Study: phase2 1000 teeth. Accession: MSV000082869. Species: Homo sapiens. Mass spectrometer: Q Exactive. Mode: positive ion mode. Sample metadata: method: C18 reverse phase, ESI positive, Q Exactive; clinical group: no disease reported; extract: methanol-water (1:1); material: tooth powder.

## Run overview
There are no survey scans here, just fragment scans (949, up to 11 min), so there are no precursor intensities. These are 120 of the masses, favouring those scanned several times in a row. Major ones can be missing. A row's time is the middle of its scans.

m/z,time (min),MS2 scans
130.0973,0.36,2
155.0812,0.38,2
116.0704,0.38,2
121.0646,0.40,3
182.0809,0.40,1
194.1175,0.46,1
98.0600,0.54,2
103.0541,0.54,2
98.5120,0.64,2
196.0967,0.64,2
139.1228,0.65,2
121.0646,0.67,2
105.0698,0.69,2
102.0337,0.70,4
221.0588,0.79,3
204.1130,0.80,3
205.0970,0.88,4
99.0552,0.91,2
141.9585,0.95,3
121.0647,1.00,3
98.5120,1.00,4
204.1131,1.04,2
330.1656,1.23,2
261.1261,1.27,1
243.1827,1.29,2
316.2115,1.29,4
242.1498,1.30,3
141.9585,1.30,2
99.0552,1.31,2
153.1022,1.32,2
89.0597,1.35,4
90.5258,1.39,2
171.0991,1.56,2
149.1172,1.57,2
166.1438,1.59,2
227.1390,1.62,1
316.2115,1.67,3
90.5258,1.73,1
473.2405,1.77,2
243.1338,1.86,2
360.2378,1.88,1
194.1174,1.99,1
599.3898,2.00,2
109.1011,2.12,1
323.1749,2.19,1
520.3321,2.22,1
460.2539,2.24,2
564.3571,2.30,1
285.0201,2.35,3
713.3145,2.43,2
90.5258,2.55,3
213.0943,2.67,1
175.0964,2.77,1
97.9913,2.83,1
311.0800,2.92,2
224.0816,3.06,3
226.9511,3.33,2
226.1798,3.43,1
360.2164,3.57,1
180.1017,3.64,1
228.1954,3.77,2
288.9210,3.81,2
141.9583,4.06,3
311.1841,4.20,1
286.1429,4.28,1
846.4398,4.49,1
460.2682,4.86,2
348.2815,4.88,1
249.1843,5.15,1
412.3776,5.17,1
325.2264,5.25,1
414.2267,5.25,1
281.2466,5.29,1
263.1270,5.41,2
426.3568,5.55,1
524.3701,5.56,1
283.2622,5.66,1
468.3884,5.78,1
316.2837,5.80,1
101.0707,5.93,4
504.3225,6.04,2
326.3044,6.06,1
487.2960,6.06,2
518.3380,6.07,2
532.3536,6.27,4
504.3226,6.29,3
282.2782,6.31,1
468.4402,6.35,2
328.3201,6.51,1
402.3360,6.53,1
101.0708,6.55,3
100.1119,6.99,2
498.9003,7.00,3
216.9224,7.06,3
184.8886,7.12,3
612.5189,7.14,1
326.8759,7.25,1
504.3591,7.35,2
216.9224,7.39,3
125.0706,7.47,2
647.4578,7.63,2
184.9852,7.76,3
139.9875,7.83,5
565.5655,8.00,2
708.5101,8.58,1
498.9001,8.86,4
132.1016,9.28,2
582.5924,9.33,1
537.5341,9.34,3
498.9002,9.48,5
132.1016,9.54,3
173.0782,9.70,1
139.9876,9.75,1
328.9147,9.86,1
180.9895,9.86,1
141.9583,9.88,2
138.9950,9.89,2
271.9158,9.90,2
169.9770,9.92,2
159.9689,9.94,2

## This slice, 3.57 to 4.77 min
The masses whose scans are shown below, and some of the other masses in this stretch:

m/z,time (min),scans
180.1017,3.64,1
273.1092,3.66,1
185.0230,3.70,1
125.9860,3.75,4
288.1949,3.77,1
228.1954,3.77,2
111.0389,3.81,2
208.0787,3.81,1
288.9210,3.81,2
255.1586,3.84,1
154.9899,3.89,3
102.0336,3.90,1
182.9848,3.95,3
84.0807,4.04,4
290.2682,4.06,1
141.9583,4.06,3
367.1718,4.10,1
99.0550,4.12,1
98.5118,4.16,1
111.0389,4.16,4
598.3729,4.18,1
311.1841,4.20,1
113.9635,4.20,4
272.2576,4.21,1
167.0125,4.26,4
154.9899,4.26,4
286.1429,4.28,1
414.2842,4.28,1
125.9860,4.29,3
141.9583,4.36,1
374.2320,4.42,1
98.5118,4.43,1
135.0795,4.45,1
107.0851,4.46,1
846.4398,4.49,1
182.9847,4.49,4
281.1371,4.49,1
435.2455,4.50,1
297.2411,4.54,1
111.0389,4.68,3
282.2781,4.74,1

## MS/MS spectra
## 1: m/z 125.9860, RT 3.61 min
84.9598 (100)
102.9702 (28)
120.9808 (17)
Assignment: Reads as calcium adduct ion (CaC3H4NO2+). Confidence 0.65.

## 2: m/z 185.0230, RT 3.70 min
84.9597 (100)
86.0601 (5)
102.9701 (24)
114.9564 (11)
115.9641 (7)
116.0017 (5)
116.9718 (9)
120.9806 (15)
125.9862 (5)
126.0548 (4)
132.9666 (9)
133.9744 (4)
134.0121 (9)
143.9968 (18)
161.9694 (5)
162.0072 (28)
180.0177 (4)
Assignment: Reads as calcium adduct ion (CaC5H9N2O3+). Confidence 0.93.

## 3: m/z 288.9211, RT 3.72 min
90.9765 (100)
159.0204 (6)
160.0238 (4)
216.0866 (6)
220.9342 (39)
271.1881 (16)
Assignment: Reads as inorganic or metal-containing ion. Confidence 0.80.

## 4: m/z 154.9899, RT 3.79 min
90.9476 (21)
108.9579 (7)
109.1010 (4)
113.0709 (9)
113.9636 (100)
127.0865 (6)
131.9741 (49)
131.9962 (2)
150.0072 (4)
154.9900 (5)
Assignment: Reads as inorganic or metal-containing ion. Confidence 0.80.

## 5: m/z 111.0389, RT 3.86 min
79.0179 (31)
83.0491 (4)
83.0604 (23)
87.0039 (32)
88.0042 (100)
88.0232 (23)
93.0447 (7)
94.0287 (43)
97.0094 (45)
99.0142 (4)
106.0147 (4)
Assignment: No confident match or formula.

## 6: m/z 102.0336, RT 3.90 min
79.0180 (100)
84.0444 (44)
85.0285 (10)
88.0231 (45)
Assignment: Tentative composition C7H4N+. This ion alone may not settle the call. Some main peaks are unassigned, so the spectrum may be mixed.

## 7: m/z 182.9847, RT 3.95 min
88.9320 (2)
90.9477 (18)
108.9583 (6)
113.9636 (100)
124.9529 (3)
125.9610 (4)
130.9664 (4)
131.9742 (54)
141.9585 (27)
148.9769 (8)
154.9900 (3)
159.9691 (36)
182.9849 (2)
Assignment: Reads as iron adduct ion (FeC5H7N2O2+). Confidence 0.91.

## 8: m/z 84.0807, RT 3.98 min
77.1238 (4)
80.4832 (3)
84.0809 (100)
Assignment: Composition C5H10N+; not identified further. May be an in-source fragment.

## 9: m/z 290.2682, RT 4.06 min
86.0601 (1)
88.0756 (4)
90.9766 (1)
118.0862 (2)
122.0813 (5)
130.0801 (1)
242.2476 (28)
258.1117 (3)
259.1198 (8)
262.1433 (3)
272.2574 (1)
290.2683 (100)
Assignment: C16H36NO3+; most likely C16H35NO3 as [M+H]+. No structure assigned. Confidence 0.77. Class: Organonitrogen compounds.
Peaks: 88.0756 C4H10NO+; 118.0862 C5H12NO2+; 122.0813 C4H12NO3+; 242.2476 C15H32NO+; 290.2683 precursor
Chance of each structure for C16H35NO3 [M+H]+: 46% N,N-bis(2-hydroxyethyl)dodecan-1-amine oxide, CCCCCCCCCCCC[N+]([O-])(CCO)CCO; 54% not listed

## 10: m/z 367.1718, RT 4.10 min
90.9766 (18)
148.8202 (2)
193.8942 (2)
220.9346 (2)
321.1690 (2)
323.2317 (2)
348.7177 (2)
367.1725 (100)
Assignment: Tentative composition C17H28NaO7+. This ion alone may not settle the call.

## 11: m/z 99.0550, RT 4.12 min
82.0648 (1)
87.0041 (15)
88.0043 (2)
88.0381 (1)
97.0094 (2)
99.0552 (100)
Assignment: Composition C4H7N2O+; not identified further. A better scan would help confirm this.

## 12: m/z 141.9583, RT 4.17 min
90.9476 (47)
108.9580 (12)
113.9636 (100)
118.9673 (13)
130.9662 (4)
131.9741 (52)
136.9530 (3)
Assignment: Reads as inorganic or metal-containing ion. Confidence 0.80.

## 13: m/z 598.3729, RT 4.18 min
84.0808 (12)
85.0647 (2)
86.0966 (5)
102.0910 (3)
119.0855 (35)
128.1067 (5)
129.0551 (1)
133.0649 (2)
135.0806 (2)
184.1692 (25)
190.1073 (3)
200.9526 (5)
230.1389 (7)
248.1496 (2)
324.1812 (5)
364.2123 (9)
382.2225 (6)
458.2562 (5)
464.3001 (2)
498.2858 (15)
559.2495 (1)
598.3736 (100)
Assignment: Tentative formulas, best first: C35H52NO7+ 0.74. Under C35H52NO7+: peaks explained: 498.2858 C29H40NO6+, 464.3001 C26H42NO6+, 382.2225 C20H32NO6+, 364.2123 C20H30NO5+, 324.1812 C17H26NO5+, 248.1496 C11H22NO5+, 230.1389 C11H20NO4+, 190.1073 C8H16NO4+, 184.1692 C11H22NO+, 135.0806 C9H11O+, 133.0649 C9H9O+, 129.0551 C6H9O3+, 128.1067 C7H14NO+, 119.0855 C9H11+, 102.0910 C5H12NO+, 86.0966 C5H12N+, 85.0647 C5H9O+, 84.0808 C5H10N+.

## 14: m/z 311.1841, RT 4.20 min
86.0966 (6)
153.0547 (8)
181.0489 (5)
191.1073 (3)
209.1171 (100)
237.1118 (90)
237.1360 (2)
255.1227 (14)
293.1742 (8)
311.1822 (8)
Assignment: C17H27O5+; most likely C17H26O5 as [M+H]+. No structure assigned. Confidence 0.83.
Peaks: 153.0547 C8H9O3+; 181.0489 C9H9O4+; 209.1171 C12H17O3+; 237.1118 C13H17O4+; 255.1227 C13H19O5+; 293.1742 C17H25O4+; 311.1822 precursor

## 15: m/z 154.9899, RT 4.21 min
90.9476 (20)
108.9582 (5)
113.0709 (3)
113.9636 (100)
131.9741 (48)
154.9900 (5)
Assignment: Reads as inorganic or metal-containing ion. Confidence 0.80.

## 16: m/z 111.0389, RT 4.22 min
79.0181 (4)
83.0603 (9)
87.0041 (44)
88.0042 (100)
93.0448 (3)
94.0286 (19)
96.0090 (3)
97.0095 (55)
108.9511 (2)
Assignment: Unknown.

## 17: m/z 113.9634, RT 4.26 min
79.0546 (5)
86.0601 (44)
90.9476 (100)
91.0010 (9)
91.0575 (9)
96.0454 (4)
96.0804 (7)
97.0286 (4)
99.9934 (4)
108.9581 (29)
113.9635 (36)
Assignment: Not annotated.

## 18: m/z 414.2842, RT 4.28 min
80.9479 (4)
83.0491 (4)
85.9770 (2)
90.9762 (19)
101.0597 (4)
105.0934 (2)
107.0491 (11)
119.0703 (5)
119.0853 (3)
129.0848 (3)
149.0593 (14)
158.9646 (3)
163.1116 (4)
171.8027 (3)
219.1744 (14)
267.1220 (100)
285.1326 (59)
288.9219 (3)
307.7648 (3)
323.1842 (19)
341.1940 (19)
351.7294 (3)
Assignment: Composition C22H40NO6+; not identified further. Some main peaks are unassigned, so the spectrum may be mixed.

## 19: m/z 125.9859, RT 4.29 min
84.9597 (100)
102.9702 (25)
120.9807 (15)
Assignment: Reads as calcium adduct ion (CaC3H4NO2+). Confidence 0.65.

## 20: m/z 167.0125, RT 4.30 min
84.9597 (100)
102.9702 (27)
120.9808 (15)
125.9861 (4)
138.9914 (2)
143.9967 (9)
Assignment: Reads as inorganic or metal-containing ion. Confidence 0.80.

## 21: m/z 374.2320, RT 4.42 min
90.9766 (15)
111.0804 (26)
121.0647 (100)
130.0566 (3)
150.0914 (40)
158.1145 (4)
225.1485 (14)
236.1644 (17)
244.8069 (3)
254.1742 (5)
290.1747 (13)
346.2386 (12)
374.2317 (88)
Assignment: C22H32NO4+; most likely C22H31NO4 as [M+H]+. No structure assigned. Confidence 0.71.
Peaks: 111.0804 C7H11O+; 121.0647 C8H9O+; 150.0914 C9H12NO+; 225.1485 C13H21O3+; 236.1644 C14H22NO2+; 254.1742 C14H24NO3+; 290.1747 C17H24NO3+; 346.2386 C21H32NO3+; 374.2317 precursor

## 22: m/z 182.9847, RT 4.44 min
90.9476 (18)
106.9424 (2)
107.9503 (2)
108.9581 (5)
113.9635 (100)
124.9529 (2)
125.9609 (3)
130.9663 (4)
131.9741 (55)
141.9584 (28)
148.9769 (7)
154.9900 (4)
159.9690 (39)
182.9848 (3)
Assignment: Reads as iron adduct ion (FeC5H7N2O2+). Confidence 0.91.

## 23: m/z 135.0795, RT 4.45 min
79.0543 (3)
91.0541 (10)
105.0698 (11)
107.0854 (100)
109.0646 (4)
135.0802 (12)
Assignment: C9H11O+; most likely C9H10O as [M+H]+. No structure assigned. Confidence 0.88.
Peaks: 91.0541 C7H7+; 105.0698 C8H9+; 107.0854 C8H11+; 109.0646 C7H9O+; 135.0802 precursor
Chance of each structure for C9H10O [M+H]+: 15% 3,4-Dimethylbenzaldehyde, Cc1ccc(C=O)cc1C; 7% 2,4-Dimethylbenzaldehyde, Cc1ccc(C=O)c(C)c1; 4% 3,5-Dimethylbenzaldehyde, Cc1cc(C)cc(C=O)c1; 74% not listed

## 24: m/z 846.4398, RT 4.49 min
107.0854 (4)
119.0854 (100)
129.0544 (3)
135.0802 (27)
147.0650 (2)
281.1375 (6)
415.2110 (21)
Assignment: Tentative composition C48H64NO12+. This ion alone may not settle the call. Confidence 0.66.
Peaks: 107.0854 C8H11+; 119.0854 C9H11+; 135.0802 C9H11O+; 281.1375 C15H21O5+; 415.2110 C24H31O6+

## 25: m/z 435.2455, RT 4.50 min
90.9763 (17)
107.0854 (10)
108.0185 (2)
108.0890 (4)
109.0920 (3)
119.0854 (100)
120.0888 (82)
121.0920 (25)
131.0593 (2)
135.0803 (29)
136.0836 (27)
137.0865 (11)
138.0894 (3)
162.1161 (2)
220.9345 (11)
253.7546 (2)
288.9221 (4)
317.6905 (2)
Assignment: By mass alone: 135.0803 C9H11O+, 119.0854 C9H11+, 107.0854 C8H11+.

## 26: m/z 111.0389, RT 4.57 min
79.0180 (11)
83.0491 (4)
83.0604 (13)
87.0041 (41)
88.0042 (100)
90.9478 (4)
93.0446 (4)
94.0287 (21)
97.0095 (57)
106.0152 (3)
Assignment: Unknown.

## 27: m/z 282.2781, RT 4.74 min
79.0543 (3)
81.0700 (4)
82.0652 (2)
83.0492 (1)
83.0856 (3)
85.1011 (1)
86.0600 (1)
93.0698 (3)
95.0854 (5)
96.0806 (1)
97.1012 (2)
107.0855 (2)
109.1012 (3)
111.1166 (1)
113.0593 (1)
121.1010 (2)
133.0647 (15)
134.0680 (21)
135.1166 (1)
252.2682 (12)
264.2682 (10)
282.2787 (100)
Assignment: Tentative composition C18H36NO+. Confidence 0.77.
Peaks: 79.0543 C6H7+; 81.0700 C6H9+; 82.0652 C5H8N+; 83.0492 C5H7O+; 83.0856 C6H11+; 86.0600 C4H8NO+; 93.0698 C7H9+; 95.0854 C7H11+; 96.0806 C6H10N+; 97.1012 C7H13+; 107.0855 C8H11+; 109.1012 C8H13+; 121.1010 C9H13+; 135.1166 C10H15+; 252.2682 C17H34N+; 264.2682 C18H34N+; 282.2787 precursor

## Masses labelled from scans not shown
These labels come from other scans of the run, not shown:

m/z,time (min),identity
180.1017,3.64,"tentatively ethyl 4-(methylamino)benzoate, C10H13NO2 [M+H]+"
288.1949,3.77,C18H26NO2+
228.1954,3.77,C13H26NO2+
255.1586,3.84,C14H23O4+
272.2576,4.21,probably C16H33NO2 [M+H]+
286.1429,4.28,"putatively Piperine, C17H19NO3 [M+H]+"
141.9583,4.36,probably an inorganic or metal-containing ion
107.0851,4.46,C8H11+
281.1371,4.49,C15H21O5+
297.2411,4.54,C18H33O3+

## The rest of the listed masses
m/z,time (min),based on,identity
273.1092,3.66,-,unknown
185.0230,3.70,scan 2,probably a calcium adduct ion
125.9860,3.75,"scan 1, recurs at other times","probably a calcium adduct ion (perhaps background, or a peak's tail)"
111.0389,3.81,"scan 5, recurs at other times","unknown (perhaps background, or a peak's tail)"
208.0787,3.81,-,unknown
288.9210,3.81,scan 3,probably an inorganic or metal-containing ion
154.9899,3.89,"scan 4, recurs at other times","probably an inorganic or metal-containing ion (perhaps background, or a peak's tail)"
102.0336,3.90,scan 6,tentatively C7H4N+ (the spectrum may be mixed)
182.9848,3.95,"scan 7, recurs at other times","probably an iron adduct ion (perhaps background, or a peak's tail)"
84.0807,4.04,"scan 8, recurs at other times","probably C5H10N+ (perhaps background, or a peak's tail)"
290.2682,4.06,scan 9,probably C16H35NO3 [M+H]+
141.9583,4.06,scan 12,probably an inorganic or metal-containing ion
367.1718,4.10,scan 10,tentatively C17H28NaO7+
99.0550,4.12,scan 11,probably C4H7N2O+
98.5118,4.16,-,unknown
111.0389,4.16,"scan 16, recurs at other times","unknown (perhaps background, or a peak's tail)"
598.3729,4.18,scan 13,unknown
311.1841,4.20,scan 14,probably C17H26O5 [M+H]+
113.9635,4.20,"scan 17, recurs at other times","unknown (perhaps background, or a peak's tail)"
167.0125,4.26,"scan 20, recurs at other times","probably an inorganic or metal-containing ion (perhaps background, or a peak's tail)"
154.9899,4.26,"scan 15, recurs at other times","probably an inorganic or metal-containing ion (perhaps background, or a peak's tail)"
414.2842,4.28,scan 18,probably C22H40NO6+ (the spectrum may be mixed)
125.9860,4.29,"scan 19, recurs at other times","probably a calcium adduct ion (perhaps background, or a peak's tail)"
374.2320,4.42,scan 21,probably C22H31NO4 [M+H]+
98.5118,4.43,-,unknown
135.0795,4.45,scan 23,probably C9H10O [M+H]+
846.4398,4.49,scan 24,tentatively C48H64NO12+
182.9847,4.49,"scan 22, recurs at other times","probably an iron adduct ion (perhaps background, or a peak's tail)"
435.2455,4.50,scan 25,unknown
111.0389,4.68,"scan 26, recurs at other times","unknown (perhaps background, or a peak's tail)"
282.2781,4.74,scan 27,tentatively C18H36NO+